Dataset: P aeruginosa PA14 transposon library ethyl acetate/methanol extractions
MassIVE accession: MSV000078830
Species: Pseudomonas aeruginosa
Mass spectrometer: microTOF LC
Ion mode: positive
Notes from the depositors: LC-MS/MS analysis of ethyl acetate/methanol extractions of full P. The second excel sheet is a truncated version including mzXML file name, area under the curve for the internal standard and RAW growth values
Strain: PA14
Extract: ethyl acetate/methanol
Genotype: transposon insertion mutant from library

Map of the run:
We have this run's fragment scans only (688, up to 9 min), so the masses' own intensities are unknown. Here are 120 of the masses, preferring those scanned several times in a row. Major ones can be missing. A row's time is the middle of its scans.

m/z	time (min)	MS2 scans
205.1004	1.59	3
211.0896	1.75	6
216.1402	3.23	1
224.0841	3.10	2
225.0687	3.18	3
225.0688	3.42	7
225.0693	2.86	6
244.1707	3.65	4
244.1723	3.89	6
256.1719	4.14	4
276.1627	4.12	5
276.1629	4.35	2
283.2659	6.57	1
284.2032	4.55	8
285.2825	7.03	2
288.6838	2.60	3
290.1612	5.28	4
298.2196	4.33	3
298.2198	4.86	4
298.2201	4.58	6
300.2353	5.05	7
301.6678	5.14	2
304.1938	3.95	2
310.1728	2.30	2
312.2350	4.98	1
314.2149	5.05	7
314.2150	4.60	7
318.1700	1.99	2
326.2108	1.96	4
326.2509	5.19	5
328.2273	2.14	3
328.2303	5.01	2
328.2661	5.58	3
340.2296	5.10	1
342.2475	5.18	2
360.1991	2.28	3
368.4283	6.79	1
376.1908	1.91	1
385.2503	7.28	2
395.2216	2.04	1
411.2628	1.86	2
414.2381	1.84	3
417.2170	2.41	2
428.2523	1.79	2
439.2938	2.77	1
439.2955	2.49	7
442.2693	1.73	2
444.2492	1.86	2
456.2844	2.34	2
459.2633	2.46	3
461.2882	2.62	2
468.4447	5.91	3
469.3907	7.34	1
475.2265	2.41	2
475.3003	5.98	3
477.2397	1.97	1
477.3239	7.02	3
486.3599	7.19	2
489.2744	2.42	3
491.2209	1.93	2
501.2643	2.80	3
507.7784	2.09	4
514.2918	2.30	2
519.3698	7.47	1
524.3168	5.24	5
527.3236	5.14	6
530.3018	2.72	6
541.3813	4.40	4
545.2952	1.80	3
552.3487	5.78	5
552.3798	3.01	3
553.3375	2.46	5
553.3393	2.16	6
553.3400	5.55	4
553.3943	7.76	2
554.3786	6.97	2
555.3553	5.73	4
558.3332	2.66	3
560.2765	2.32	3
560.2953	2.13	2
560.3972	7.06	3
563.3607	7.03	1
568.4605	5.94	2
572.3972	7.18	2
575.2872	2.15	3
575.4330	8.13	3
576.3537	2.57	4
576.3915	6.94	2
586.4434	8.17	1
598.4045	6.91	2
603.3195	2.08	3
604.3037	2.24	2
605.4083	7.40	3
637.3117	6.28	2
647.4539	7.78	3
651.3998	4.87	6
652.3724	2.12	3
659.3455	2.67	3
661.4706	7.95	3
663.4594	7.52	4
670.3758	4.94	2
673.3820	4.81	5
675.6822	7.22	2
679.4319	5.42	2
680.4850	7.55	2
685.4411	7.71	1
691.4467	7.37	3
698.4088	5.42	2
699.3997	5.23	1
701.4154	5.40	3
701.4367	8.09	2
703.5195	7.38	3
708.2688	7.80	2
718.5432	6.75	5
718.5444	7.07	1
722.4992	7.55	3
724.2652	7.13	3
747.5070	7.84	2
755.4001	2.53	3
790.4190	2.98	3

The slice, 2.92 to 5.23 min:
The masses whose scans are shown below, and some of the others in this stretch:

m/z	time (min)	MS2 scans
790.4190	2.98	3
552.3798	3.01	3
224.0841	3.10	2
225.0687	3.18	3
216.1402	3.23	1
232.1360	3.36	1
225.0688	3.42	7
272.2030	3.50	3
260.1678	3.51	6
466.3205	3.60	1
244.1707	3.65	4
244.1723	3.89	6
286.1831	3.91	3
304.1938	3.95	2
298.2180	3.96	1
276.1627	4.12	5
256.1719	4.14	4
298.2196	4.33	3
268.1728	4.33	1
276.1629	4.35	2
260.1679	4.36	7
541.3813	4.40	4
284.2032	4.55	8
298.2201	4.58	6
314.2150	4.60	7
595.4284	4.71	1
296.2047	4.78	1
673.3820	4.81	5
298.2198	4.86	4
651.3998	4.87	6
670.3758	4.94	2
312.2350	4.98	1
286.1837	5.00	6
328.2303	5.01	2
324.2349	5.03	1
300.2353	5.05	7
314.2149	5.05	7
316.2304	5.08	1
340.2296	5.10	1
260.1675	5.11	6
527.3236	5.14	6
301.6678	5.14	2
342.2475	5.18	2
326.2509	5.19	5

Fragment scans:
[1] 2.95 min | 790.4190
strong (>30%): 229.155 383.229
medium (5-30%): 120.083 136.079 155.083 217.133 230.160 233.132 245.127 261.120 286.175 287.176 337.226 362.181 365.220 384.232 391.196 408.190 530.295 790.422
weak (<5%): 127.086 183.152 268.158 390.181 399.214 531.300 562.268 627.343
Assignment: Likely CCC(C)C(NC(=O)C1CCCN1C(=O)CNC(=O)C1CCCN1C(=O)C(Cc1ccccc1)NC(=O)C1CCCN1C(=O)C(N)Cc1ccc(O)cc1)C(=O)O or a close isomer (C41H55N7O9, [M+H]+).
Assigned peaks: 790.422 = C41H56N7O9+ precursor; 268.158 = C15H18N5+; 261.120 = C9H17N4O5+; 245.127 = C14H17N2O2+; 233.132 = C18H17+; 229.155 = C11H21N2O3+; 217.133 = C13H17N2O+; 155.083 = C7H11N2O2+; 127.086 = C6H11N2O+

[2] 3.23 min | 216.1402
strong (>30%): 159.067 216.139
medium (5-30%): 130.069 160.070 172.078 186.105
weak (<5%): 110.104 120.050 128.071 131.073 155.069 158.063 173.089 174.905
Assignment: Tentatively 4-pentyl-1H-quinolin-2-one, CCCCCc1cc(=O)[nH]c2ccccc12 or a related isomer (C14H17NO, [M+H]+). Likely class: Quinolines and derivatives. This scan alone may not settle the call.

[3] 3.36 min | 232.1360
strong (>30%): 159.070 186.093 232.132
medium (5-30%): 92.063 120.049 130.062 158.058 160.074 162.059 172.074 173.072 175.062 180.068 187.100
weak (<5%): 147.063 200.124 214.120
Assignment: Likely formula C14H17NO2 ([M+H]+, ion C14H18NO2+).

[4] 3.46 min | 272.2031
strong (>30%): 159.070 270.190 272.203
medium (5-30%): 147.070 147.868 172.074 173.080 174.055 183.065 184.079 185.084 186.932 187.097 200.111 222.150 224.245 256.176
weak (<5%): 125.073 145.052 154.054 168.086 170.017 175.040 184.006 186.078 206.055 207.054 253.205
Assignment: Tentative composition C18H26NO+. This scan alone may not settle the call.

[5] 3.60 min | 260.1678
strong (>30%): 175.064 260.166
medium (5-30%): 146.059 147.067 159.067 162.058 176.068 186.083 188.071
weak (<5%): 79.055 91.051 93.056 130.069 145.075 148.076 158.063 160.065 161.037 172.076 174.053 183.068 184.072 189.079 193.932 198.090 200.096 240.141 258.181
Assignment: Likely calcium adduct ion: CaC15H26N+.

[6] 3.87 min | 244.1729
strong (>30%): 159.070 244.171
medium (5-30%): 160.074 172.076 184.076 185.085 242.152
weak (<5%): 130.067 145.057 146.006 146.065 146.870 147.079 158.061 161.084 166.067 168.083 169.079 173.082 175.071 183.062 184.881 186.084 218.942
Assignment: Best structure, with high confidence: HHQ, CCCCCCCc1cc(=O)c2ccccc2[nH]1 (C16H21NO, [M+H]+).

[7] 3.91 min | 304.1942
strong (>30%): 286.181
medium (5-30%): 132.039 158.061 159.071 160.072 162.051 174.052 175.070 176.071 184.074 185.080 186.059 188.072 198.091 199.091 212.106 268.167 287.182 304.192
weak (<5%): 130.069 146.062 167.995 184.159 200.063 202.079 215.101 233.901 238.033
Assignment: Tentative composition C18H26NO3+. This scan alone may not settle the call.
Assigned peaks: 304.192 = C18H26NO3+ precursor; 286.181 = C18H24NO2+ (H2O lost); 268.167 = C18H22NO+ (2 H2O lost); 188.072 = C11H10NO2+; 176.071 = C10H10NO2+; 158.061 = C10H8NO+

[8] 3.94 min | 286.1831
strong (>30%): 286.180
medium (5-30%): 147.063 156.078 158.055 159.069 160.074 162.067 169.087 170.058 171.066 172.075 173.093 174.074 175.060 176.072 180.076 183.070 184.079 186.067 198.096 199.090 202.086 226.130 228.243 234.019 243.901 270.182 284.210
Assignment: Tentative composition C18H24NO2+. This scan alone may not settle the call.

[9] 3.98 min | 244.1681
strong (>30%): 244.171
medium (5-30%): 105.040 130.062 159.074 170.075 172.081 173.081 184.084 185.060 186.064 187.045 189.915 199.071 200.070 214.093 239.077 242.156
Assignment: Tentative composition C16H22NO+. This scan alone may not settle the call.

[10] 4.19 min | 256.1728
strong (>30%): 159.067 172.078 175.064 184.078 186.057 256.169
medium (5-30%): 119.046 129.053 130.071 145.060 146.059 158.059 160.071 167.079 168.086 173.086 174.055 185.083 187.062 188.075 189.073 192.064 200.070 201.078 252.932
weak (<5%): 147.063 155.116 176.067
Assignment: Tentative composition C17H22NO+.

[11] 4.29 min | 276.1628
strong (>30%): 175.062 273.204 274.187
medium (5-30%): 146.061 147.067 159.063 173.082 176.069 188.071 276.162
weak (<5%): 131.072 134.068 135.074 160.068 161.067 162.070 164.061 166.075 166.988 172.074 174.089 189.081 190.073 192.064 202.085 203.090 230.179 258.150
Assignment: Tentative composition C16H22NO3+. This scan alone may not settle the call. Much of the strong signal is not assigned to this ion.

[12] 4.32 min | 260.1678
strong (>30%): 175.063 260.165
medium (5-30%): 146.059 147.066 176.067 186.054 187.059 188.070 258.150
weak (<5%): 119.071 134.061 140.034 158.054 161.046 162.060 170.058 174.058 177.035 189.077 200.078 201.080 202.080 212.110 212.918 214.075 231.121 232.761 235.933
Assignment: [M+H]+ of C16H21NO2; best candidate, uncertain: 2-heptyl-3-hydroxy-4(1H)-Quinolone, CCCCCCCc1nc2ccccc2c(O)c1O.
Assigned peaks: 260.165 = C16H22NO2+ precursor; 188.070 = C11H10NO2+ (C5H12 lost); 146.059 = C9H8NO+
Chance of each structure for C16H21NO2 [M+H]+: 2-heptyl-3-hydroxy-4(1H)-Quinolone, CCCCCCCc1nc2ccccc2c(O)c1O (0.51); not listed (0.49)

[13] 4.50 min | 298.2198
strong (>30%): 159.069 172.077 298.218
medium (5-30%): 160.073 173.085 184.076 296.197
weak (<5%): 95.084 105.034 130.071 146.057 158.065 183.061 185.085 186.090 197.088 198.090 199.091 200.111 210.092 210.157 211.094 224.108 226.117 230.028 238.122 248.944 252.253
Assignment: Tentatively CCCCCCCCC=CCc1cc(=O)c2ccccc2[nH]1 or a related isomer (C20H27NO, [M+H]+). Likely class: Quinolines and derivatives.
Assigned peaks: 298.218 = C20H28NO+ precursor; 198.090 = C13H12NO+; 186.090 = C12H12NO+; 184.076 = C12H10NO+; 172.077 = C11H10NO+

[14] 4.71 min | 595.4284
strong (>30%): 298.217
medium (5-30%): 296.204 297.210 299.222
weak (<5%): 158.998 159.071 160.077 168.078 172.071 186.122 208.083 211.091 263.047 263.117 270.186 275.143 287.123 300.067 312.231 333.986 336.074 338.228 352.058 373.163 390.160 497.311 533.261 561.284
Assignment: Tentatively CCCCCCCCC=CCc1cc(=O)c2ccccc2[nH]1 or a related isomer (C20H27NO, [2M+H]+). Likely class: Quinolines and derivatives. Another ion of the same compound would help confirm this.
Assigned peaks: 298.217 = C20H28NO+; 296.204 = C20H26NO+

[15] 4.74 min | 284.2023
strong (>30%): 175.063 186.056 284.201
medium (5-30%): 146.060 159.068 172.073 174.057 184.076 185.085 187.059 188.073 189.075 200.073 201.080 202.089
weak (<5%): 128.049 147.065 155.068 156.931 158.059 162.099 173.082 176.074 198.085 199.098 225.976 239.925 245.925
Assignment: Likely calcium adduct ion: CaC13H30N3O+.

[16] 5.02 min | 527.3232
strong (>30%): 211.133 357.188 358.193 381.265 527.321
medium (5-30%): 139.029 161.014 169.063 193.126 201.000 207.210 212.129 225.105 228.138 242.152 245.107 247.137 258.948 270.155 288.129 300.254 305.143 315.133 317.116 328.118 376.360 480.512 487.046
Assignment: Tentatively Rha-C10-C10, CCCCCCCC(CC(=O)O)OC(=O)CC(CCCCCCC)OC1OC(C)C(O)C(O)C1O or a related isomer (C26H48O9, [M+Na]+). Likely class: Fatty Acyls. This scan alone may not settle the call.
Assigned peaks: 527.321 = C26H48NaO9+ precursor; 211.133 = C12H19O3+; 201.000 = C5H6NaO7+

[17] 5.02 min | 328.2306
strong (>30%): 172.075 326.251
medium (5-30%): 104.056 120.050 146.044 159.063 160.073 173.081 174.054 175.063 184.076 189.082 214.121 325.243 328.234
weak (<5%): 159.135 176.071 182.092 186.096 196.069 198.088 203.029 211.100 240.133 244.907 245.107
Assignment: Tentative composition C21H30NO2+. This scan alone may not settle the call. Much of the strong signal is not assigned to this ion.

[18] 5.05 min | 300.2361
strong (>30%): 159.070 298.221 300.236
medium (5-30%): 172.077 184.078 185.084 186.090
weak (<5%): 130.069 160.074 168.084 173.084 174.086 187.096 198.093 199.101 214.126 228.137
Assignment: Ion formula C20H30NO+; adduct and structure open.

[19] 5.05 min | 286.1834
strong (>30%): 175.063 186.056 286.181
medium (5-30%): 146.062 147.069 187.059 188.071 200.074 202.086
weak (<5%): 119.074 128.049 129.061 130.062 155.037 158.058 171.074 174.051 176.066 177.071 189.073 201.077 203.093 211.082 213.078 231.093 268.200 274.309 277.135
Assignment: Likely calcium adduct ion: CaC15H29NNa+.

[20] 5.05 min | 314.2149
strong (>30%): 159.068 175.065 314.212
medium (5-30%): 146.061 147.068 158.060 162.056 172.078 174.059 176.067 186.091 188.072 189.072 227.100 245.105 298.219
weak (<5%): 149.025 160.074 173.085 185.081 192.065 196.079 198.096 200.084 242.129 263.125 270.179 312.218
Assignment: Likely formula C20H27NO2 ([M+H]+, ion C20H28NO2+). Likely class: Quinolines and derivatives.
Assigned peaks: 314.212 = C20H28NO2+ precursor; 188.072 = C11H10NO2+; 186.091 = C12H12NO+; 172.078 = C11H10NO+; 162.056 = C9H8NO2+; 158.060 = C10H8NO+; 146.061 = C9H8NO+
Chance of each structure for C20H27NO2 [M+H]+: 1-hydroxy-2-[(Z)-undec-4-enyl]quinolin-4-one, CCCCCCC=CCCCc1cc(=O)c2ccccc2n1O (0.21); CCCCCCC=CCCCc1[nH]c2ccccc2c(=O)c1O (in silico) (0.03); not listed (0.76)

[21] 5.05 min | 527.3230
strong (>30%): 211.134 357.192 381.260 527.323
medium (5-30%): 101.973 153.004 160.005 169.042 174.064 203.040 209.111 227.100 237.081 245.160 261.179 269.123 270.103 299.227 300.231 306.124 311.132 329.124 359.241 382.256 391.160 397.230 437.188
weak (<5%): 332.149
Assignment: Tentatively Rha-C10-C10, CCCCCCCC(CC(=O)O)OC(=O)CC(CCCCCCC)OC1OC(C)C(O)C(O)C1O or a related isomer (C26H48O9, [M+Na]+). This scan alone may not settle the call.
Assigned peaks: 527.323 = C26H48NaO9+ precursor; 381.260 = C20H38NaO5+; 329.124 = C13H22NaO8+; 311.132 = C12H23O9+; 269.123 = C10H21O8+; 211.134 = C12H19O3+

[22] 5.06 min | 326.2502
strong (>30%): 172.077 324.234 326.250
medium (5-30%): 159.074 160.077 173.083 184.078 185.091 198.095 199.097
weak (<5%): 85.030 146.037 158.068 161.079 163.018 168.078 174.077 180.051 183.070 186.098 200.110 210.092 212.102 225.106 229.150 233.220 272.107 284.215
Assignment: Likely formula C22H31NO ([M+H]+, ion C22H32NO+).

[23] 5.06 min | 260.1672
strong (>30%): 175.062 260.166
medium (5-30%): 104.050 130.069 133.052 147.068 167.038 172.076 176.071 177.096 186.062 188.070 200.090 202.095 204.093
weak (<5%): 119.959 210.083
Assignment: [M+H]+ of C16H21NO2; best candidate, uncertain: 2-heptyl-3-hydroxy-4(1H)-Quinolone, CCCCCCCc1nc2ccccc2c(O)c1O.
Assigned peaks: 260.166 = C16H22NO2+ precursor; 188.070 = C11H10NO2+ (C5H12 lost); 176.071 = C10H10NO2+ (C6H12 lost); 172.076 = C11H10NO+ (C5H12O lost); 104.050 = C7H6N+
Chance of each structure for C16H21NO2 [M+H]+: 2-heptyl-3-hydroxy-4(1H)-Quinolone, CCCCCCCc1nc2ccccc2c(O)c1O (0.67); not listed (0.33)

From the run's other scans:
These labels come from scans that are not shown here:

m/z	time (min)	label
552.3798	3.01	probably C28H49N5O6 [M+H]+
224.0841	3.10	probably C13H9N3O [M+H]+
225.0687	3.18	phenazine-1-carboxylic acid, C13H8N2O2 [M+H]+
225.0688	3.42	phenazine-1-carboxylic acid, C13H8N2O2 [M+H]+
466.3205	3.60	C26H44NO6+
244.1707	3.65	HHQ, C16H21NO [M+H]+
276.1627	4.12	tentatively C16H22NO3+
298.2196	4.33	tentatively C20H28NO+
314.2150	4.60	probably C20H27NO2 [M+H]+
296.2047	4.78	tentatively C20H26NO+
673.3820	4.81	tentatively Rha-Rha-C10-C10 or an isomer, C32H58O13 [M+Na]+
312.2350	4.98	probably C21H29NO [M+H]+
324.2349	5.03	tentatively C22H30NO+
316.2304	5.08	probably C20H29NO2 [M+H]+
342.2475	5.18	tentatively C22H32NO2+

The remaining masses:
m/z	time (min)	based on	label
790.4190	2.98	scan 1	likely CCC(C)C(NC(=O)C1CCCN1C(=O)CNC(=O)C1CCCN1C(=O)C(Cc1ccccc1)NC(=O)C1CCCN1C(=O)C(N)Cc1ccc(O)cc1)C(=O)O or an isomer, C41H55N7O9 [M+H]+
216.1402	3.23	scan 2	tentatively 4-pentyl-1H-quinolin-2-one or an isomer, C14H17NO [M+H]+
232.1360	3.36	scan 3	probably C14H17NO2 [M+H]+
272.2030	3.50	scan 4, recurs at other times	tentatively C18H26NO+ (perhaps background, or a peak's tail)
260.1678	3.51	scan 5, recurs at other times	probably a calcium adduct ion (perhaps background, or a peak's tail)
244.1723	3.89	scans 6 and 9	likely HHQ, C16H21NO [M+H]+
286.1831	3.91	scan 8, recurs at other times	tentatively C18H24NO2+ (perhaps background, or a peak's tail)
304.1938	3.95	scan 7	tentatively C18H26NO3+
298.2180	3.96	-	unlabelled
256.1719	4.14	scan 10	tentatively C17H22NO+
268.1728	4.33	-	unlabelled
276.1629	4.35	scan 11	tentatively C16H22NO3+ (the spectrum may be mixed)
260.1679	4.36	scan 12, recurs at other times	tentatively 2-heptyl-3-hydroxy-4(1H)-Quinolone, C16H21NO2 [M+H]+ (perhaps background, or a peak's tail)
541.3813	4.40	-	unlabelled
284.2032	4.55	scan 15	probably a calcium adduct ion
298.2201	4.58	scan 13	tentatively CCCCCCCCC=CCc1cc(=O)c2ccccc2[nH]1 or an isomer, C20H27NO [M+H]+
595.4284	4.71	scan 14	tentatively CCCCCCCCC=CCc1cc(=O)c2ccccc2[nH]1 or an isomer, C20H27NO [2M+H]+
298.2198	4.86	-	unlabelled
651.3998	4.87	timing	probably [M+H]+ of the molecule that gives 673.3820 (tentatively Rha-Rha-C10-C10 or an isomer)
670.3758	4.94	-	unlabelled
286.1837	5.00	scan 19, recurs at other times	probably a calcium adduct ion (perhaps background, or a peak's tail)
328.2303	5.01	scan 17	tentatively C21H30NO2+ (the spectrum may be mixed)
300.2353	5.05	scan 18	probably C20H30NO+
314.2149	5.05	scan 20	probably C20H27NO2 [M+H]+
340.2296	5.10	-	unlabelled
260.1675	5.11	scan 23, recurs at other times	tentatively 2-heptyl-3-hydroxy-4(1H)-Quinolone, C16H21NO2 [M+H]+ (perhaps background, or a peak's tail)
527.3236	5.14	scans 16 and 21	tentatively Rha-C10-C10 or an isomer, C26H48O9 [M+Na]+
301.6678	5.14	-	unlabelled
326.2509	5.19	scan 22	probably C22H31NO [M+H]+

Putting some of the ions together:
- At 4.81 min, 2 masses probably come from one molecule, tentatively Rha-Rha-C10-C10 or an isomer (C32H58O13): 673.3820 [M+Na]+ and 651.3998 [M+H]+.